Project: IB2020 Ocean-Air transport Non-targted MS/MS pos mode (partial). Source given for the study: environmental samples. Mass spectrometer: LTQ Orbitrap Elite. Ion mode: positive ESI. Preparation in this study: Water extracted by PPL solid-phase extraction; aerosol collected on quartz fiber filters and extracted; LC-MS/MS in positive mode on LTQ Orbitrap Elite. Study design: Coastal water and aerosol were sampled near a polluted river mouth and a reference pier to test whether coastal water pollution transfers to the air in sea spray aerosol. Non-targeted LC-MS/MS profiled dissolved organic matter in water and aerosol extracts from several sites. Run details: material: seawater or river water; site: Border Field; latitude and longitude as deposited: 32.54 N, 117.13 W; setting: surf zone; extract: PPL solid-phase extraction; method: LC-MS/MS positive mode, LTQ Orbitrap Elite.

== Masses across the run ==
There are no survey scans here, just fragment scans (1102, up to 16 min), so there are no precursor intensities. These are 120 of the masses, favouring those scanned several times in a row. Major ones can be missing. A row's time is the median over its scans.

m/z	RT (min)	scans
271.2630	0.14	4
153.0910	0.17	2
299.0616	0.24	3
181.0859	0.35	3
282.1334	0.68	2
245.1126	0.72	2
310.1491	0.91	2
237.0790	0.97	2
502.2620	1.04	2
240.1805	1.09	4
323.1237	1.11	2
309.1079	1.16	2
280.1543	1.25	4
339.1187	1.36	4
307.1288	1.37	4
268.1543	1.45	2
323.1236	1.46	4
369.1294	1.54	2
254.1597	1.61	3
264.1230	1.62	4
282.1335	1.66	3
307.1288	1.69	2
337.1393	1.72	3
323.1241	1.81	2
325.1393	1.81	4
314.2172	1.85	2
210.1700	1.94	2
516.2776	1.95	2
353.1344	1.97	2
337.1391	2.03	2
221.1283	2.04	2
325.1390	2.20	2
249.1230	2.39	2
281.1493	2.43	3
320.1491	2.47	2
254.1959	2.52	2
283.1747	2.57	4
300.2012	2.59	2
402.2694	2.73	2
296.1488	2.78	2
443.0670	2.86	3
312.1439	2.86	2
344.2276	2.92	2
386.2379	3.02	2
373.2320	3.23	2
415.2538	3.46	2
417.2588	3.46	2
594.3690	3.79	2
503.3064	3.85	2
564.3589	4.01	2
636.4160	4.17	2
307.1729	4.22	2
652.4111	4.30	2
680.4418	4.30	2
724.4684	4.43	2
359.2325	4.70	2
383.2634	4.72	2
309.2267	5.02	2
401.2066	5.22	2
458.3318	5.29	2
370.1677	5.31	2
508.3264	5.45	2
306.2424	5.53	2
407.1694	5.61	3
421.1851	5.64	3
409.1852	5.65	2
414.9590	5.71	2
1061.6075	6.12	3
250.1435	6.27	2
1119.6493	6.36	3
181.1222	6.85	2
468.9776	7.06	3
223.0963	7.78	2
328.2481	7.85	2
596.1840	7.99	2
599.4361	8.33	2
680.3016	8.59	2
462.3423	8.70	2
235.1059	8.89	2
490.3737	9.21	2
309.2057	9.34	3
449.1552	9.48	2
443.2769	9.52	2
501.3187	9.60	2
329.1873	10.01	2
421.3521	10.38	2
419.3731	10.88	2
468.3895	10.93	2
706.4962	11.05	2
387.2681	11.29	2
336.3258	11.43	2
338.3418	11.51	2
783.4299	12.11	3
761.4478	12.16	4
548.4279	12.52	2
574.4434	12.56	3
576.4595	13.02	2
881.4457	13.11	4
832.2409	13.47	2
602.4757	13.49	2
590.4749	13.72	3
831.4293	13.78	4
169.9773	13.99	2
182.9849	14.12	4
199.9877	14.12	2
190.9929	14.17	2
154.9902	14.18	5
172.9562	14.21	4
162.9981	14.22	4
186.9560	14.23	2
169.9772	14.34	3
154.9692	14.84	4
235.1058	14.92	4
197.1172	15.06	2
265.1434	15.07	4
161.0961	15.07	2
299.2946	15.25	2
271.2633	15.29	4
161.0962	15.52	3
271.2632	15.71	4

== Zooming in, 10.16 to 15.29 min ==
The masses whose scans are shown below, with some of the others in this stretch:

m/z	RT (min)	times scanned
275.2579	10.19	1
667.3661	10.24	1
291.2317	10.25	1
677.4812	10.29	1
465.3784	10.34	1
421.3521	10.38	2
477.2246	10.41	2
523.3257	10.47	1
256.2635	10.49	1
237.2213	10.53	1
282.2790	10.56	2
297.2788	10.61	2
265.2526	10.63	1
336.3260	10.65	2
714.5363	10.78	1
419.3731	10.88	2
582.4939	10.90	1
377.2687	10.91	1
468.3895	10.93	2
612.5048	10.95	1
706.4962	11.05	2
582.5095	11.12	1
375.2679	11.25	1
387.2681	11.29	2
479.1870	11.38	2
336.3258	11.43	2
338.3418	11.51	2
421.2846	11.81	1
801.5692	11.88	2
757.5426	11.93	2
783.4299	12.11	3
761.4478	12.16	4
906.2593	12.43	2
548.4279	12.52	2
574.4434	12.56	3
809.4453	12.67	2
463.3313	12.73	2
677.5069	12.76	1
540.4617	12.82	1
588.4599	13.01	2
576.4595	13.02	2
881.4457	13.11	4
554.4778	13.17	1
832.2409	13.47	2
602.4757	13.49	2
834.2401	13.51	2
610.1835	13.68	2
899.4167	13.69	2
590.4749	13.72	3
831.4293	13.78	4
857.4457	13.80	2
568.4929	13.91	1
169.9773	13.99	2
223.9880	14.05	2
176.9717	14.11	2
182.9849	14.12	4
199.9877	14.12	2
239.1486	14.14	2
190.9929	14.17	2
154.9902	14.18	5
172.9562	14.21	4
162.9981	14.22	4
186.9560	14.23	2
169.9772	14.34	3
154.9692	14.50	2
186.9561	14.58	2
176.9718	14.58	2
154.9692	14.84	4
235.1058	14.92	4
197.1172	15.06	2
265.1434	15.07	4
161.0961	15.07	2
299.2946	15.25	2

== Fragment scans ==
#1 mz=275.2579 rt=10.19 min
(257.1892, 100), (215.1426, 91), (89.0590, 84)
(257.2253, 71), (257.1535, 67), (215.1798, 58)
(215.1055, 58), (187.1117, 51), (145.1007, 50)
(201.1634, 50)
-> Ion formula C16H35O3+; adduct and structure open. This scan alone may not settle the call.

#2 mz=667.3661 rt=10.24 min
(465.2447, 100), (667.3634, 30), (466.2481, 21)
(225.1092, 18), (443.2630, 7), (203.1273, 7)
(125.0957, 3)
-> Ion C33H56NaO12+, likely [M+Na]+ of C33H56O12; structure open. Confidence 0.99. Class: Glycerolipids.
Ranked candidates for C33H56O12 [M+Na]+: COC(=O)CCCCCCCC(=O)OCC(COC(=O)CCCCCCCC(=O)OC)OC(=O)CCCCCCCC(=O)OC (in silico), p=20%; none of these, p=80%

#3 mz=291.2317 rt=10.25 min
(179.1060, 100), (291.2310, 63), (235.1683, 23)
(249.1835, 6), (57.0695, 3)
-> Fragment formulas: 235.1683 C15H23O2+, 179.1060 C11H15O2+. Ion formula C19H31O2+; adduct and structure open. Confidence 1.00.

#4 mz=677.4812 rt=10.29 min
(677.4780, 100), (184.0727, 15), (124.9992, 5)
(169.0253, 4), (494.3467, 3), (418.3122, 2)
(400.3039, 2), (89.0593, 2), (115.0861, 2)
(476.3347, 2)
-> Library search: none. No formula scored well. Fragments with one fitting formula: 115.0861 C5H11N2O+, 89.0593 C4H9O2+.

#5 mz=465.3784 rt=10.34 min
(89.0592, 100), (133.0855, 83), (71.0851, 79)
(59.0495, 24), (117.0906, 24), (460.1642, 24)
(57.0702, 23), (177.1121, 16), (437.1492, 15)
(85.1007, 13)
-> Assigned product ions: 117.0906 C6H13O2+, 85.1007 C6H13+, 71.0851 C5H11+, 59.0495 C3H7O+, 57.0702 C4H9+. Tentatively CCCCCCCCCCCCCOCCOCCOCCOCCOCCOCCO or a related isomer (C25H52O7, [M+H]+). Confidence 0.51. Class: Organooxygen compounds.
Ranked candidates for C25H52O7 [M+H]+: CCCCCCCCCCCCCOCCOCCOCCOCCOCCOCCO, p=20%; CCCCCCCCCCCCOCC(C)OCCOCCOCCOCCOCCO (in silico), p=4%; none of these, p=76%

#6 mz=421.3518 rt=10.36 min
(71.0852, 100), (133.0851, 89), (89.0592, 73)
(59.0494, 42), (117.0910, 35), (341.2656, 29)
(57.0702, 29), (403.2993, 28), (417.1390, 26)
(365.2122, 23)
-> Ion C23H49O6+, likely [M+H]+ of C23H48O6; structure open. Confidence 0.82.
Ranked candidates for C23H48O6 [M+H]+: 2-[2-[2-[2-(2-tridecoxyethoxy)ethoxy]ethoxy]ethoxy]ethanol, CCCCCCCCCCCCCOCCOCCOCCOCCOCCO, p=33%; 2-[2-(13,13,13-triethoxytridecoxy)ethoxy]ethanol, CCOC(CCCCCCCCCCCCOCCOCCO)(OCC)OCC, p=4%; none of these, p=63%

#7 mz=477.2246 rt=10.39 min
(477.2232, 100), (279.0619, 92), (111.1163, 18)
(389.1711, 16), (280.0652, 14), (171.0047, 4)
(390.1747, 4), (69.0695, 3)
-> Assigned ions: 389.1711 C23H26NaO4+, 279.0619 C15H12NaO4+, 111.1163 C8H15+. Tentatively CC(C)C(=O)OCC(C)(C)C(OC(=O)c1ccccc1C(=O)OCc1ccccc1)C(C)C or a related isomer (C27H34O6, [M+Na]+). Confidence 0.56. Class: Benzene and substituted derivatives.

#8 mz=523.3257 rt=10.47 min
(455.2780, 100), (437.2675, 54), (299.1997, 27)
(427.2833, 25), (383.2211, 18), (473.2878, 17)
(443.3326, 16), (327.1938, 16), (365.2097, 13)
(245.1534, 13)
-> Ion C29H47O8+, likely [M+H]+ of C29H46O8; structure open. Confidence 0.87.

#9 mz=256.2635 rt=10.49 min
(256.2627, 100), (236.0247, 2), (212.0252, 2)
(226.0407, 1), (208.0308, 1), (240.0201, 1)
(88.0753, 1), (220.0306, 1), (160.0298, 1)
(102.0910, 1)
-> Ion formula C16H34NO+; adduct and structure open. This scan alone may not settle the call.

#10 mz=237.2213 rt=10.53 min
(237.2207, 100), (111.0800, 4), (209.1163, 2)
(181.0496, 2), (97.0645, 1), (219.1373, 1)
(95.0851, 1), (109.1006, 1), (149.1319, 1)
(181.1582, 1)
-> Ion C16H29O+, likely [M+H]+ of C16H28O; structure open. Confidence 0.93.

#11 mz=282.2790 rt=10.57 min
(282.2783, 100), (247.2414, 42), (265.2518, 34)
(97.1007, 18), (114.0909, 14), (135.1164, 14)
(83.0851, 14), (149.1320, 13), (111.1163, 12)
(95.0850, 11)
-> Fragments: 265.2518 C18H33O+, 247.2414 C18H31+. Tentatively the lipid FA 18:1 amide (C18H35NO, [M+H]+). Confidence 0.53.

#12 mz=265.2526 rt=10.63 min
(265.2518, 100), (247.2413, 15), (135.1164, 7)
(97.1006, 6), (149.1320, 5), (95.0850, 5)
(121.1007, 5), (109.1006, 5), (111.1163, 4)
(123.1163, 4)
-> Elutes with scan 11, and the two masses fit one molecule, C18H35NO, as [M+H]+ there and [M+H-NH3]+ here. That would make the ion C18H33O+.

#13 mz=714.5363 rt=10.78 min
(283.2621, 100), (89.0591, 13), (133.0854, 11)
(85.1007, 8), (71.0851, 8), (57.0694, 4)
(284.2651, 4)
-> Tentatively CCCCCCCCCCCCCCCC(=O)OCCOCCOCCOCCOCCOCCOCCOCCOCCOCCO or a related isomer (C36H72O12, [M+NH4]+). Confidence 0.62. Class: Fatty Acyls.

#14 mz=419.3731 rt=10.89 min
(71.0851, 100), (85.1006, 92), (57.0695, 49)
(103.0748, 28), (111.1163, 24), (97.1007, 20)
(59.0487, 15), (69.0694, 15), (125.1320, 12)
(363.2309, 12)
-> Ion C24H51O5+, likely [M+H]+ of C24H50O5; structure open. Confidence 0.91. Class: Organooxygen compounds.
Ranked candidates for C24H50O5 [M+H]+: CCCCCCCCCCCCOCC(C)OCC(C)OCC(C)OCC(C)O, p=9%; CCCCCCCCCCCCCOCC(C)OCC(C)OCC(C)OCCO (in silico), p=3%; none of these, p=88%

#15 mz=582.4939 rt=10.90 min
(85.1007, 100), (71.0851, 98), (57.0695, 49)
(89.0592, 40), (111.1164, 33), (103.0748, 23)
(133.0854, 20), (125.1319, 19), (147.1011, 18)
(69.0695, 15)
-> Ion C31H68NO8+, likely [M+NH4]+ of C31H64O8; structure open. Confidence 0.97.
Ranked candidates for C31H64O8 [M+NH4]+: CCCCCCCCCCCCCOCC(C)OCC(C)OCC(C)OCC(C)OCCOCCOCCO, p=11%; CCCCCCCCCCCCCOCCOCC(C)OCC(C)OCC(C)OCC(C)OCCOCCO (in silico), p=9%; none of these, p=80%

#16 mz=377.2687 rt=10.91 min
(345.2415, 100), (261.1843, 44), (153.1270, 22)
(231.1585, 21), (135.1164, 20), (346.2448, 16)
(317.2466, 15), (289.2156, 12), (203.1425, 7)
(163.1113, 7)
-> Peaks explained: 345.2415 C22H33O3+, 317.2466 C21H33O2+, 261.1843 C17H25O2+, 231.1585 C12H23O4+, 153.1270 C10H17O+, 135.1164 C10H15+. Ion C23H37O4+, likely [M+H]+ of C23H36O4; structure open. Confidence 0.95.

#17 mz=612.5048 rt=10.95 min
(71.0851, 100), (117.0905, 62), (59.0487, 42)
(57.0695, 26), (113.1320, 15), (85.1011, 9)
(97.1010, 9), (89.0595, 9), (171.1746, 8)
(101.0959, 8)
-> Ion C32H70NO9+, likely [M+NH4]+ of C32H66O9; structure open. Confidence 0.96.
Ranked candidates for C32H66O9 [M+NH4]+: CCCCCCCCOCC(C)OCC(C)OCC(C)OCC(C)OCC(C)OCC(C)OCC(C)OCC(C)O (in silico), p=11%; CCCCC(CC)COCC(C)OCC(C)OCC(C)OCC(C)OCC(C)OCC(C)OCC(C)OCC(C)O (in silico), p=5%; none of these, p=84%

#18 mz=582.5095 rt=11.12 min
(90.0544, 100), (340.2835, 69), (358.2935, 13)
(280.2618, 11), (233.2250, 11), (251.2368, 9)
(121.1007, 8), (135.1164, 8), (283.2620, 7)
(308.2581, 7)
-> Ion C35H68NO5+, likely [M+H]+ of C35H67NO5; structure open. Confidence 0.98. Class: Carboxylic acids and derivatives.
Ranked candidates for C35H67NO5 [M+H]+: COC(=O)CNC(=O)CC(CCCCCCCCCCCC(C)C)OC(=O)CCCCCCCCCCCC(C)C (in silico), p=20%; none of these, p=80%

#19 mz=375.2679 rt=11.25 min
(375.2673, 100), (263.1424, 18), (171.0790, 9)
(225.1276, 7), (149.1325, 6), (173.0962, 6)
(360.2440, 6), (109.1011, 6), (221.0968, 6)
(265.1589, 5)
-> Ion formula probably C27H35O+. This scan alone may not settle the call. Confidence 0.75.

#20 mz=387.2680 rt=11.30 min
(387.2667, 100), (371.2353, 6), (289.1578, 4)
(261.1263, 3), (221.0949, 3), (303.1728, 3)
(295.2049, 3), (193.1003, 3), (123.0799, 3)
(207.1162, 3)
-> Formula only (level 4): ion C28H35O+; adduct uncertain.

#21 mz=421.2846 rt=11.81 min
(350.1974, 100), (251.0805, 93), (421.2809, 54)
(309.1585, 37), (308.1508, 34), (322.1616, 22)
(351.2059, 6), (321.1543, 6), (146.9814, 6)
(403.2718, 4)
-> Ion C27H37N2O2+, likely [M+H]+ of C27H36N2O2; structure open. Confidence 1.00. Class: Anthracenes.
Ranked candidates for C27H36N2O2 [M+H]+: CCCCCCCCNc1ccc(NCCCCC)c2c1C(=O)c1ccccc1C2=O (in silico), p=14%; 1-(2-ethylhexylamino)-4-(pentylamino)anthracene-9,10-dione, CCCCCNc1ccc(NCC(CC)CCCC)c2c1C(=O)c1ccccc1C2=O, p=6%; CCCCC(CC)CNc1ccc(NCCC(C)C)c2c1C(=O)c1ccccc1C2=O, p=4%; none of these, p=76%

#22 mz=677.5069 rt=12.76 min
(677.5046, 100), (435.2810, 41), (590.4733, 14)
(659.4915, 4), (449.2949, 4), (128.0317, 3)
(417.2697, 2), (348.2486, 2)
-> Ion C37H70N2NaO7+, likely [M+Na]+ of C37H70N2O7; structure open. Confidence 0.98. Class: Carboxylic acids and derivatives.
Ranked candidates for C37H70N2O7 [M+Na]+: CC(C)CCCCCCCCCCCC(=O)OC(CCCCCCCCCCCC(C)C)CC(=O)NCC(=O)NC(CO)C(=O)O, p=45%; NAGlySer 15:0/17:0, CCCCCCCCCCCCCCC(=O)OC(CCCCCCCC)CCCCCCCC(=O)NCC(=O)NC(CO)C(=O)O, p=11%; CCCC(C)CCCCCCCCCC(CC(=O)NCC(=O)NC(CO)C(=O)O)OC(=O)CCCCCCCCCCCC(C)C, p=8%; CCCCCCCCCCCCCC(=O)OC(CCCCCCCCC)CCCCCCCC(=O)NCC(=O)NC(CO)C(=O)O, p=4%; none of these, p=32%

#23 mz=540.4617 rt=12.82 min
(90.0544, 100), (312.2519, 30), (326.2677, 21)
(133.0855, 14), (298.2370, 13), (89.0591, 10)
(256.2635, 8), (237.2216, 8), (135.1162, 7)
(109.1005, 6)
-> Ion C32H62NO5+, likely [M+H]+ of C32H61NO5; structure open. Confidence 0.97. Class: Carboxylic acids and derivatives.

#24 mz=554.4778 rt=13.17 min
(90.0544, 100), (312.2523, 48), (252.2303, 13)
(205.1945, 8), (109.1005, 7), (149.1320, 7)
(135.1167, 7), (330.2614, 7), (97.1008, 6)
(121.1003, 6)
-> Peaks explained: 312.2523 C18H34NO3+, 252.2303 C16H30NO+, 90.0544 C3H8NO2+. Ion C33H64NO5+, likely [M+H]+ of C33H63NO5; structure open. Confidence 0.98.
Ranked candidates for C33H63NO5 [M+H]+: COC(=O)CNC(=O)CC(CCCCCCCCCC(C)C)OC(=O)CCCCCCCCCCCC(C)C (in silico), p=21%; none of these, p=79%

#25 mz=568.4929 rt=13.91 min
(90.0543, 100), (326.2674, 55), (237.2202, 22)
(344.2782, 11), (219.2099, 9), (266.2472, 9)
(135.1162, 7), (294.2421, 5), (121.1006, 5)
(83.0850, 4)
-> Assigned ions: 326.2674 C19H36NO3+, 237.2202 C16H29O+, 90.0543 C3H8NO2+. Ion formula C34H66NO5+; adduct and structure open. Confidence 1.00. Class: Carboxylic acids and derivatives.

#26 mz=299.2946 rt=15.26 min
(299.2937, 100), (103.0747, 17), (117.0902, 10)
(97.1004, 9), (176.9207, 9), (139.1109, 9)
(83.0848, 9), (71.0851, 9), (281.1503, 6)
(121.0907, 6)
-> Ion formula C19H39O2+; adduct and structure open. Confidence 0.93.
Ranked candidates for C19H38O2 [M+H]+: Methyl stearate, CCCCCCCCCCCCCCCCCC(=O)OC, p=28%; pristanate, CC(C)CCCC(C)CCCC(C)CCCC(C)C(=O)O, p=10%; 12-methyltridecyl pentanoate, CCCCC(=O)OCCCCCCCCCCCC(C)C, p=7%; none of these, p=55%

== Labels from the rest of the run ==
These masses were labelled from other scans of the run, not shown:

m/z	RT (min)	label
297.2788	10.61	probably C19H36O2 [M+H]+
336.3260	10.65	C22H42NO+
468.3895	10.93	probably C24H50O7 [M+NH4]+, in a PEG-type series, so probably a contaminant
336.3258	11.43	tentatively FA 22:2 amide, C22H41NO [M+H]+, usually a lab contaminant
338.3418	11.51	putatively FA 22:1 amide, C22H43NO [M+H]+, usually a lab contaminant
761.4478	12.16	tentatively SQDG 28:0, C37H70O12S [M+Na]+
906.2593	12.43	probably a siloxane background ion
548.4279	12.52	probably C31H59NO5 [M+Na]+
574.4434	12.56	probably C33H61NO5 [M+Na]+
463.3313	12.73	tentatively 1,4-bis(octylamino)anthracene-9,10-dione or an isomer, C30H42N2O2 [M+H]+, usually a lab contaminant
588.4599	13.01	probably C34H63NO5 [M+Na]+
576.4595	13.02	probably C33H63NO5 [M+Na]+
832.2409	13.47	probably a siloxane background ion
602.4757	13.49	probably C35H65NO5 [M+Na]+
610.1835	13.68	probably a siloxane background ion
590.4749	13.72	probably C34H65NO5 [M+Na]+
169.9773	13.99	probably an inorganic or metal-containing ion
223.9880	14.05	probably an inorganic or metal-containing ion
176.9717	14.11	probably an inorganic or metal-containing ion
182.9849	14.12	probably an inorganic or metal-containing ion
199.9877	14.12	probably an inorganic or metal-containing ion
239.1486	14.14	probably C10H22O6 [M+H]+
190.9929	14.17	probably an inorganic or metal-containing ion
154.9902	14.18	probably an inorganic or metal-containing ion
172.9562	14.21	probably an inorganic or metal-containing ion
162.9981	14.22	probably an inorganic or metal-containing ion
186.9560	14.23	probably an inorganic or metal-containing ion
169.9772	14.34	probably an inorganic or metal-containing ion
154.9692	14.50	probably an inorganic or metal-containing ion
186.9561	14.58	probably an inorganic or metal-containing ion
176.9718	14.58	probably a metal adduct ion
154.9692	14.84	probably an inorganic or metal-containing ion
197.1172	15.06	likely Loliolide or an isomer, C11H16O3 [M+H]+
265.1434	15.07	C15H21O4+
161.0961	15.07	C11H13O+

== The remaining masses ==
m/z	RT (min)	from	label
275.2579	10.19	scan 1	probably C16H35O3+
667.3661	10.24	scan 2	probably C33H56O12 [M+Na]+
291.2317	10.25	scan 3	C19H31O2+
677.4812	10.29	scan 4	unassigned
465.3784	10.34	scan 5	tentatively CCCCCCCCCCCCCOCCOCCOCCOCCOCCOCCO or an isomer, C25H52O7 [M+H]+, usually a lab contaminant
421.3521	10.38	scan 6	probably C23H48O6 [M+H]+
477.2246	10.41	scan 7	tentatively CC(C)C(=O)OCC(C)(C)C(OC(=O)c1ccccc1C(=O)OCc1ccccc1)C(C)C or an isomer, C27H34O6 [M+Na]+, usually a lab contaminant
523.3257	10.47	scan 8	probably C29H46O8 [M+H]+
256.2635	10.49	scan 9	probably C16H34NO+
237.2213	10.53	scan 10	probably C16H28O [M+H]+
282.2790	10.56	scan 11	tentatively FA 18:1 amide, C18H35NO [M+H]+, usually a lab contaminant
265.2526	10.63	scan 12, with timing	probably [M+H-NH3]+ of the molecule that gives 282.2790 (tentatively FA 18:1 amide), usually a lab contaminant
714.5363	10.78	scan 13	tentatively CCCCCCCCCCCCCCCC(=O)OCCOCCOCCOCCOCCOCCOCCOCCOCCOCCO or an isomer, C36H72O12 [M+NH4]+, usually a lab contaminant
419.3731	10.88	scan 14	probably C24H50O5 [M+H]+
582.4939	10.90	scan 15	probably C31H64O8 [M+NH4]+
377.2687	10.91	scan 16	probably C23H36O4 [M+H]+
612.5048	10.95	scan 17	probably C32H66O9 [M+NH4]+
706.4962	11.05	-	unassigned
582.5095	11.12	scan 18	probably C35H67NO5 [M+H]+
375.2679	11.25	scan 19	tentatively C27H35O+
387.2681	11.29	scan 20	C28H35O+
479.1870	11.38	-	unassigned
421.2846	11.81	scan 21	probably C27H36N2O2 [M+H]+
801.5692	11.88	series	likely an ethoxylated polymer, one of a series 44.026 Da apart in neutral mass
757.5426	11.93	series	likely an ethoxylated polymer, one of a series 44.026 Da apart in neutral mass
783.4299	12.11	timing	probably [M+2Na-H]+ of the molecule that gives 761.4478 (tentatively SQDG 28:0)
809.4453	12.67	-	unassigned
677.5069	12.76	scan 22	probably C37H70N2O7 [M+Na]+
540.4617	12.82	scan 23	probably C32H61NO5 [M+H]+
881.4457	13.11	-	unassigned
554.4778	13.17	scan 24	probably C33H63NO5 [M+H]+
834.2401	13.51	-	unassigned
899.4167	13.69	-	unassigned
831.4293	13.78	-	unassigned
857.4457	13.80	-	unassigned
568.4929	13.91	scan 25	C34H66NO5+
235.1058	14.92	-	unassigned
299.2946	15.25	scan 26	C19H39O2+

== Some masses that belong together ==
- At 10.56 min, 2 masses probably come from one molecule, tentatively FA 18:1 amide (C18H35NO), usually a lab contaminant: 282.2790 [M+H]+ and 265.2526 [M+H-NH3]+.
- At 12.16 min, 2 masses probably come from one molecule, tentatively SQDG 28:0 (C37H70O12S): 761.4478 [M+Na]+ and 783.4299 [M+2Na-H]+.